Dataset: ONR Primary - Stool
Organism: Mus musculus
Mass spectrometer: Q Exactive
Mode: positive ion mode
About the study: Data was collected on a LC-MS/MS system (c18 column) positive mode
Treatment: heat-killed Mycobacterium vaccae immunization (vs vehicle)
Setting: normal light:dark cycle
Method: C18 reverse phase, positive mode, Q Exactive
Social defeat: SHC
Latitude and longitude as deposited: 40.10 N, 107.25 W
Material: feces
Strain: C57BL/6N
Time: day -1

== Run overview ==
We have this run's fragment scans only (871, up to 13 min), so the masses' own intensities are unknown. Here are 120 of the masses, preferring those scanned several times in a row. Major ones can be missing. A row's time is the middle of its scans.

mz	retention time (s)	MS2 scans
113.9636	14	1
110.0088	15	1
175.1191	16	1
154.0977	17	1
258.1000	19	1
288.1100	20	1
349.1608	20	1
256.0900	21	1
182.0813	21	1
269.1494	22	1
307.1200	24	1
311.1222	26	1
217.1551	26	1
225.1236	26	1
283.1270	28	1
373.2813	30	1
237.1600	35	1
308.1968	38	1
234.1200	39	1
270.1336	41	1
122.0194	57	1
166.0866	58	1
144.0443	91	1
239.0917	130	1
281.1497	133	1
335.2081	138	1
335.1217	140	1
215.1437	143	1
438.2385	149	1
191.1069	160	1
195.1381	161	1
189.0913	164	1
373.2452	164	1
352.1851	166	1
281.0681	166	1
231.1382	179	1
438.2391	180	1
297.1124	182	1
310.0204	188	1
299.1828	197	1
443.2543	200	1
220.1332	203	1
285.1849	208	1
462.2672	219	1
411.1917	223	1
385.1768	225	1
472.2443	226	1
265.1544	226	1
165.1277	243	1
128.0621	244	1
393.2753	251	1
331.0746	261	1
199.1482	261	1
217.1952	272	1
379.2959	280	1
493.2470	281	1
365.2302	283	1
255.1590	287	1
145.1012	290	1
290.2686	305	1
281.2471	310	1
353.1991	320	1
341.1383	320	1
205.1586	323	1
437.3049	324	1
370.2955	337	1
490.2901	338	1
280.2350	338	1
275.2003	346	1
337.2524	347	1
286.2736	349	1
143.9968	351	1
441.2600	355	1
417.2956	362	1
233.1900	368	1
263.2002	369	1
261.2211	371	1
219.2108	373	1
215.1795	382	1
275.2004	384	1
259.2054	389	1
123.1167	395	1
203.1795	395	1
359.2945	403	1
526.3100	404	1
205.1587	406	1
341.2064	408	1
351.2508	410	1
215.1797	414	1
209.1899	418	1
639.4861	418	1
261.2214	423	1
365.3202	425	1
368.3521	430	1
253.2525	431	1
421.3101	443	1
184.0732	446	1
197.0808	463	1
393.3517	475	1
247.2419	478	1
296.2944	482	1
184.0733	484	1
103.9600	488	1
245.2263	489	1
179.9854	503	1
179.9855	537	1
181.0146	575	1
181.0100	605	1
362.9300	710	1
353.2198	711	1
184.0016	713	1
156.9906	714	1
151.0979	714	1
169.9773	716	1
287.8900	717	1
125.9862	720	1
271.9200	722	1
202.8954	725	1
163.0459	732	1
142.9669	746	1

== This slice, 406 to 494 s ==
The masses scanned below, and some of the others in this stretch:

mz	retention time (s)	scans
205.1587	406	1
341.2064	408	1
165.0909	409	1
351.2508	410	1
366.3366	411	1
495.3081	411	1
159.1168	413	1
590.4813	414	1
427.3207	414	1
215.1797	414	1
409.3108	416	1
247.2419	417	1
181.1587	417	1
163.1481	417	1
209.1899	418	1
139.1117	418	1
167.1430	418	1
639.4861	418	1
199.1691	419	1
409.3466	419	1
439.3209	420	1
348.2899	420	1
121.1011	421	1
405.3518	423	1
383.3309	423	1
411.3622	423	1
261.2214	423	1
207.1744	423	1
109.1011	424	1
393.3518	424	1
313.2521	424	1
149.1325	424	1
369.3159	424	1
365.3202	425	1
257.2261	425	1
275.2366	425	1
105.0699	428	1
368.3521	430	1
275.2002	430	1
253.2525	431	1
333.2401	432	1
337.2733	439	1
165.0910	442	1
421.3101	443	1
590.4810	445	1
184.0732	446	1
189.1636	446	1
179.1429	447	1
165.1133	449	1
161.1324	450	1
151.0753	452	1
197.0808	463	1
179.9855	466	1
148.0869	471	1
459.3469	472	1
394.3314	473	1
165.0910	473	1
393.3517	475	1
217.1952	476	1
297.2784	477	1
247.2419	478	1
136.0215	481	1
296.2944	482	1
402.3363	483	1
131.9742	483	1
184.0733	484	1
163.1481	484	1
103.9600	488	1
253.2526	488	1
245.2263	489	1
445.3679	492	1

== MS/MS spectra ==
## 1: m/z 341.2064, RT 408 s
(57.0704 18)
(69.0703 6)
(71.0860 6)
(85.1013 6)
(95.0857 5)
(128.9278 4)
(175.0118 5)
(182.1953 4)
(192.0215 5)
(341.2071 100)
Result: Fragment formulas: 95.0857 C7H11+, 85.1013 C6H13+, 71.0860 C5H11+, 69.0703 C5H9+, 57.0704 C4H9+. Composition C17H29N2O5+; not identified further. Estimated probability 0.97.

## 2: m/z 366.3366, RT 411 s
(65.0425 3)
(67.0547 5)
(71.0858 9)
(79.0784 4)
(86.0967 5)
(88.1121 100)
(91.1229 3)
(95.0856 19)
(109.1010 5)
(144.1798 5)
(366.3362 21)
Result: Likely formula C23H43NO2 ([M+H]+, ion C23H44NO2+). Estimated probability 0.79.
Ranked candidates for C23H43NO2 [M+H]+:
- N-pentyl-11-[(2S,3R)-3-pentyloxiran-2-yl]undec-9-enamide, CCCCCNC(=O)CCCCCCCC=CCC1OC1CCCCC 0.48
- something else 0.52

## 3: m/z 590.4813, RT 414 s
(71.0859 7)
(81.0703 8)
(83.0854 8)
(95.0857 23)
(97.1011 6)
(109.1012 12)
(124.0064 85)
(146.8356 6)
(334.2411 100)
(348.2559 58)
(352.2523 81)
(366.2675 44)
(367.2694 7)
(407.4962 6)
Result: [M+H]+ of C33H67NO5S; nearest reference CCCCCCCCCCCCCCCC(O)C(CS(=O)(=O)O)NC(=O)CCCCCCCCCCCCCC, or a close isomer. Chain isomers are possible.

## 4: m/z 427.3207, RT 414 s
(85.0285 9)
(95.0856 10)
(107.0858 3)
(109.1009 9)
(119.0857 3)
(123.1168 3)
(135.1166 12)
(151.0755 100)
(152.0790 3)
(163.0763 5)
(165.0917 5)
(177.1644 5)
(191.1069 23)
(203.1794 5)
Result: Peaks explained: 191.1069 C12H15O2+, 151.0755 C9H11O2+, 135.1166 C10H15+, 109.1009 C8H13+, 95.0856 C7H11+, 85.0285 C4H5O2+. Composition C28H43O3+; not identified further. Estimated probability 1.00.
Ranked candidates for C28H42O3 [M+H]+:
- 13'-Hydroxy-gamma-tocotrienol, CC(=CCCC(C)=CCCC(C)=CCCC1(C)CCc2cc(O)c(C)c(C)c2O1)CO 0.13
- CC(=CCCC1(C)CCc2cc(O)c(C)c(C)c2O1)CCC=C(C)CCC(=O)C(C)C (in silico) 0.03
- something else 0.84

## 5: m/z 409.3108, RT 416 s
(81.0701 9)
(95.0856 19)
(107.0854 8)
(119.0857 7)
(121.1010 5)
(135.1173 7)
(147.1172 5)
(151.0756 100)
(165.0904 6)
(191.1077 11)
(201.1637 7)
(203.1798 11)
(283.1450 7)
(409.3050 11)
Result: Composition C28H41O2+; not identified further. Estimated probability 1.00.

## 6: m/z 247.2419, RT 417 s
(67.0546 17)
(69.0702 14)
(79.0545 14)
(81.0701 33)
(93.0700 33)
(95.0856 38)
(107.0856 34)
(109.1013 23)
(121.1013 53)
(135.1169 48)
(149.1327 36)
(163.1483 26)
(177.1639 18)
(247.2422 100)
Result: Composition C18H31+; not identified further. Estimated probability 1.00.

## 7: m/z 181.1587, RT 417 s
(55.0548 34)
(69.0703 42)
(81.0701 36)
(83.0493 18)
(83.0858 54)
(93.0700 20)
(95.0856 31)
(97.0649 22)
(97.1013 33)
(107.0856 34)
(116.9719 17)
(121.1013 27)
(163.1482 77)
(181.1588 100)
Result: Assigned ions: 163.1482 C12H19+, 83.0858 C6H11+. Composition C12H21O+; not identified further. Estimated probability 1.00.

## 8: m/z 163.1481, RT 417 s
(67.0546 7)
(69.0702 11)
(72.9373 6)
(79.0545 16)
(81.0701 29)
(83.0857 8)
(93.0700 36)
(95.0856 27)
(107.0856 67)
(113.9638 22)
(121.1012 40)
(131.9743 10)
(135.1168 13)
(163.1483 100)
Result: Composition C12H19+; not identified further. Possibly formed in the source. Estimated probability 0.99.

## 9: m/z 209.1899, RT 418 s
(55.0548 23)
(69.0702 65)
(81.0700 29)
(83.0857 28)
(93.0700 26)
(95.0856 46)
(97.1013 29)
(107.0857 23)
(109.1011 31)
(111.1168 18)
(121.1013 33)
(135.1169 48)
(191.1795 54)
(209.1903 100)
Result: Composition C14H25O+; not identified further. Estimated probability 1.00.

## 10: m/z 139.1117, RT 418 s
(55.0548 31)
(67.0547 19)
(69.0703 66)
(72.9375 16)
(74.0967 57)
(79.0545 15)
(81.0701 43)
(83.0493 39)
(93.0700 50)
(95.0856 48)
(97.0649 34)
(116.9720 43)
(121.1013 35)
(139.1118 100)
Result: Assigned product ions: 95.0856 C7H11+, 93.0700 C7H9+, 81.0701 C6H9+, 69.0703 C5H9+. Composition C9H15O+; not identified further. Estimated probability 1.00.
Ranked candidates:
- Trans,cis-2,6-Nonadienal, CCC=CCCC=CC=O as [M+H]+ 0.06
- 4-Hydroxynonenal, CCCCCC(O)C=CC=O as [M+H-H2O]+ 0.05
- 2-prop-2-enylcyclohexan-1-one, C=CCC1CCCCC1=O as [M+H]+ 0.03
- something else 0.86

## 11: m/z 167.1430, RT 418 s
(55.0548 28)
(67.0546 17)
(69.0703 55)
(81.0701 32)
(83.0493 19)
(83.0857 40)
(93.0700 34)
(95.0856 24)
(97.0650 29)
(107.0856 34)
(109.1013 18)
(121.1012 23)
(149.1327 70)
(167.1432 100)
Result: Composition C11H19O+; not identified further. Estimated probability 1.00.

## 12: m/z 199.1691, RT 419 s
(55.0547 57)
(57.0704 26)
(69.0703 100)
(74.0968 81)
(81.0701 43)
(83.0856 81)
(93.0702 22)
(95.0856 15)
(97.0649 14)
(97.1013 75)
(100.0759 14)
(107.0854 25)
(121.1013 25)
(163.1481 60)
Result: Peaks explained: 83.0856 C6H11+, 69.0703 C5H9+. Composition C12H23O2+; not identified further. Estimated probability 1.00.

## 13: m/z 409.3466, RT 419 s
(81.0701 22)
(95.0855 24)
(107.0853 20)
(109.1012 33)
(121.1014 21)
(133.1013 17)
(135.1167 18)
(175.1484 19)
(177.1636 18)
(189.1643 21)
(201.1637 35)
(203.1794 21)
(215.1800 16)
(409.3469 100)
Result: Composition C29H45O+; not identified further. Estimated probability 1.00.

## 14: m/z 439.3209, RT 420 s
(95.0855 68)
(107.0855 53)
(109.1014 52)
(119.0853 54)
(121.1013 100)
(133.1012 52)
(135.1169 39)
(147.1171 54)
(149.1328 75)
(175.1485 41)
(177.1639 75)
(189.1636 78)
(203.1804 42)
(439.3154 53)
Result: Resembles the [M+H-H2O]+ spectrum of a known compound (CC(=CCCC(C)C1CCC2(C)C3=CCC4C(C)(C)C(=O)CCC4(C)C3CCC12C)C(=O)O, m/z 437.3414); the precursor differs by +O -CH2. That gives C29H43O3+. The scaffold is a hypothesis.

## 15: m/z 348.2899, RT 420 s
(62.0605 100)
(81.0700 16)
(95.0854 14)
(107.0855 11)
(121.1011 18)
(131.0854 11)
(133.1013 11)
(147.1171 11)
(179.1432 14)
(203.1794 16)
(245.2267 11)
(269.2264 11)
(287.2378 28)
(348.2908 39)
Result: Assigned ions: 287.2378 C20H31O+, 121.1011 C9H13+, 81.0700 C6H9+, 62.0605 C2H8NO+. Fragments are those of a N-acylethanolamine. Mass fits NAE 20:4, C22H37NO2, as [M+H]+. The chain is known only by its carbons and double bonds.

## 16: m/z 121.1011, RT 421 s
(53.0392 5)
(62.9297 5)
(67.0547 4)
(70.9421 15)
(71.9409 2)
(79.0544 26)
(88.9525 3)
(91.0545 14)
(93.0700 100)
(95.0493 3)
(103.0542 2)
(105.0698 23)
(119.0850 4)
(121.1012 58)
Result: Composition C9H13+; not identified further. Estimated probability 1.00.

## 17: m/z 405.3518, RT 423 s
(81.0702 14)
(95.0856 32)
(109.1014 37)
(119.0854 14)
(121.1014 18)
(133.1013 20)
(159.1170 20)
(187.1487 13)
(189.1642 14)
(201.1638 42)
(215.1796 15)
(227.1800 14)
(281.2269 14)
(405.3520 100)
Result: Composition C30H45+; not identified further. Estimated probability 0.98.

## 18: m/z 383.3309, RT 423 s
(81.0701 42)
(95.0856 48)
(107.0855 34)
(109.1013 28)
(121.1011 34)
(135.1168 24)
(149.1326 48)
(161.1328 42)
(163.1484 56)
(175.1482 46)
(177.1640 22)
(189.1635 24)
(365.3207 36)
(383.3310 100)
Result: Composition C27H43O+; not identified further. Estimated probability 1.00.

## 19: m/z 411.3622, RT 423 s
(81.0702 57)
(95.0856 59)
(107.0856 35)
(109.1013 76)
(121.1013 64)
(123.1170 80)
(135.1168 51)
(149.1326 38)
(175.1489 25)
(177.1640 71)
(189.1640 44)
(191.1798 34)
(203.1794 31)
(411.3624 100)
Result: Composition C29H47O+; not identified further. Estimated probability 1.00.

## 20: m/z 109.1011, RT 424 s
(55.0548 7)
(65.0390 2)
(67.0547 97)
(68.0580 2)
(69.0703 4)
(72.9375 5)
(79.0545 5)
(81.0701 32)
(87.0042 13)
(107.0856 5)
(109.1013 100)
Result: Fragments: 81.0701 C6H9+, 67.0547 C5H7+, 55.0548 C4H7+. Composition C8H13+; not identified further. Estimated probability 1.00.

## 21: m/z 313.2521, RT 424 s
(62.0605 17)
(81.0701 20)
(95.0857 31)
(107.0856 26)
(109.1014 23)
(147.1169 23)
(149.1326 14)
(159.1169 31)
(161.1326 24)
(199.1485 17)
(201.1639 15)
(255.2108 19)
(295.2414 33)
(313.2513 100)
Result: Composition C22H33O+; not identified further. Estimated probability 0.98.
Ranked candidates:
- CC(C=O)C1CCC2C3=CC=C4CCCCC4(C)C3CCC21C as [M+H]+ 0.11
- CC(C=O)C1CCC2C3CC=C4CC(O)CCC4(C)C3CCC12C as [M+H-H2O]+ 0.08
- CC(=O)C1CCC2C3=CC=C4CC(C)CCC4(C)C3CCC12C as [M+H]+ 0.04
- CC(=O)C1C(C)CC2C3CCC4CC=CCC4(C)C3=CCC21C as [M+H]+ 0.04
- something else 0.73

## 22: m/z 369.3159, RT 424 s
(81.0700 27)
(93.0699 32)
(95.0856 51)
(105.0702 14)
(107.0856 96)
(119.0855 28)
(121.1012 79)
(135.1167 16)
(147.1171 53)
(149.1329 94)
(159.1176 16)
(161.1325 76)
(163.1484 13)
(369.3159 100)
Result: Fragments: 149.1329 C11H17+, 121.1012 C9H13+, 107.0856 C8H11+. Composition C26H41O+; not identified further. Estimated probability 0.99.

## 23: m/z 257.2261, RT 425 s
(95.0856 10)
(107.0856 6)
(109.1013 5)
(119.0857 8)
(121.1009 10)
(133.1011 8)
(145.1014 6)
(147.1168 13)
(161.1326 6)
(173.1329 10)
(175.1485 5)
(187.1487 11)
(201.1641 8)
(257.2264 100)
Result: Peaks explained: 187.1487 C14H19+, 147.1168 C11H15+, 121.1009 C9H13+. Composition C19H29+; not identified further. Estimated probability 1.00.

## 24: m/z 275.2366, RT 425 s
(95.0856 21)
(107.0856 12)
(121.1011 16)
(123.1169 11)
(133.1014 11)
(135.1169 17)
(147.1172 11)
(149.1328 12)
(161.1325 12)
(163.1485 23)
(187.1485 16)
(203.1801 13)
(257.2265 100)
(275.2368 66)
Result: Assigned product ions: 257.2265 C19H29+, 163.1485 C12H19+, 95.0856 C7H11+. Composition C19H31O+; not identified further. Estimated probability 1.00.

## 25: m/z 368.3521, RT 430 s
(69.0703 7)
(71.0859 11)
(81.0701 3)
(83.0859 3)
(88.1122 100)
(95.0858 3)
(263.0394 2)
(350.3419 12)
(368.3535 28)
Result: Likely formula C23H45NO2 ([M+H]+, ion C23H46NO2+). Estimated probability 0.92.

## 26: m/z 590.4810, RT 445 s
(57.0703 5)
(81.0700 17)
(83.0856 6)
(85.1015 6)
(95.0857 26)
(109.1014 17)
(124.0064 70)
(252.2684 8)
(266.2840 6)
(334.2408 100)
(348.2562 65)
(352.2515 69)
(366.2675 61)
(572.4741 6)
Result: [M+H]+ of C33H67NO5S; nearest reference CCCCCCCCCCCCCCCC(O)C(CS(=O)(=O)O)NC(=O)CCCCCCCCCCCCCC, or a close isomer. Branching and double-bond position are not determined by this spectrum.

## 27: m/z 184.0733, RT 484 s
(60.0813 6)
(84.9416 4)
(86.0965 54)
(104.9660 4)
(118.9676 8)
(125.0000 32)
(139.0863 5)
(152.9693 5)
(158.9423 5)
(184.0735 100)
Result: Fragments: 125.0000 C2H6O4P+, 86.0965 C5H12N+, 60.0813 C3H10N+. Composition C5H15NO4P+; not identified further. Estimated probability 1.00.
Ranked candidates for C5H14NO4P [M]+:
- Phosphocholine, C[N+](C)(C)CCOP(=O)([O-])O 0.46
- something else 0.54

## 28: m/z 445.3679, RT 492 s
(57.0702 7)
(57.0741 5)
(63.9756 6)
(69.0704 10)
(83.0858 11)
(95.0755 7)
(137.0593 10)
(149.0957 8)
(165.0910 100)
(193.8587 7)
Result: Assigned product ions: 165.0910 C10H13O2+, 83.0858 C6H11+. Composition C29H49O3+; not identified further. Estimated probability 1.00.

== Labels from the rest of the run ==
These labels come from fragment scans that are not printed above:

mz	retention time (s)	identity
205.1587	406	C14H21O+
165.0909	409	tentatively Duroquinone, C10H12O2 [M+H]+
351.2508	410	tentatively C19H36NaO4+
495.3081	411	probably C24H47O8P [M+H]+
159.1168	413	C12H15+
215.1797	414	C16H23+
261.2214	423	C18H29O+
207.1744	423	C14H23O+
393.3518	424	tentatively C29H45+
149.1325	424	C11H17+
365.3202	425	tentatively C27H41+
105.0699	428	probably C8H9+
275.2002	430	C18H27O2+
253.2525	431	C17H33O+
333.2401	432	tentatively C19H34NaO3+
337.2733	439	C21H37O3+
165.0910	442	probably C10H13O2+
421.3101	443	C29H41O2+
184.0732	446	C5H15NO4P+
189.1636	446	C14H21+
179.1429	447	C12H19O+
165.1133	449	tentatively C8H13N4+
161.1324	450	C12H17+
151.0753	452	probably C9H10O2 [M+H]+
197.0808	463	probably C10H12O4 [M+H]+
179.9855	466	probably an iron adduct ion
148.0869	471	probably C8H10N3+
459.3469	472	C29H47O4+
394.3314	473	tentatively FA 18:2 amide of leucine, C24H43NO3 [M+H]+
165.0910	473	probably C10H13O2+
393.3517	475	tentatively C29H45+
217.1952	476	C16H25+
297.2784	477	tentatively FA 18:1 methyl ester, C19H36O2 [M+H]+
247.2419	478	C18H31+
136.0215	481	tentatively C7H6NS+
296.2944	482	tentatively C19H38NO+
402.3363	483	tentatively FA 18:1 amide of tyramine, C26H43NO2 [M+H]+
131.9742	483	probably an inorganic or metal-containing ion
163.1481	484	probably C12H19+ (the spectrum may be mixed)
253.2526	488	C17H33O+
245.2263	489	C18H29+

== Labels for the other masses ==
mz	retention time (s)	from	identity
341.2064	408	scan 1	C17H29N2O5+
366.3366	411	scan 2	probably C23H43NO2 [M+H]+
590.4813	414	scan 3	tentatively CCCCCCCCCCCCCCCC(O)C(CS(=O)(=O)O)NC(=O)CCCCCCCCCCCCCC or an isomer, C33H67NO5S [M+H]+
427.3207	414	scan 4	C28H43O3+
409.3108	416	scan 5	C28H41O2+
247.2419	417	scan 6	C18H31+
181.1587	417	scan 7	C12H21O+
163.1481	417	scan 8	C12H19+
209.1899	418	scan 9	C14H25O+
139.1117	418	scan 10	C9H15O+
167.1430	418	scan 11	C11H19O+
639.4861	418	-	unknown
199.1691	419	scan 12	C12H23O2+
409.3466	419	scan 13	C29H45O+
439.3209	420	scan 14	C29H43O3+
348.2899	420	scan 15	NAE 20:4, C22H37NO2 [M+H]+
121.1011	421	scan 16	C9H13+
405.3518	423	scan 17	C30H45+
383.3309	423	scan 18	C27H43O+
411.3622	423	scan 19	C29H47O+
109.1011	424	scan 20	C8H13+
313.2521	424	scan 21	C22H33O+
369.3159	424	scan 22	C26H41O+
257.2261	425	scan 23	C19H29+
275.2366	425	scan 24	C19H31O+
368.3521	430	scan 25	probably C23H45NO2 [M+H]+
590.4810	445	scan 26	tentatively CCCCCCCCCCCCCCCC(O)C(CS(=O)(=O)O)NC(=O)CCCCCCCCCCCCCC or an isomer, C33H67NO5S [M+H]+
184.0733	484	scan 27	C5H15NO4P+
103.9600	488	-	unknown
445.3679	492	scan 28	C29H49O3+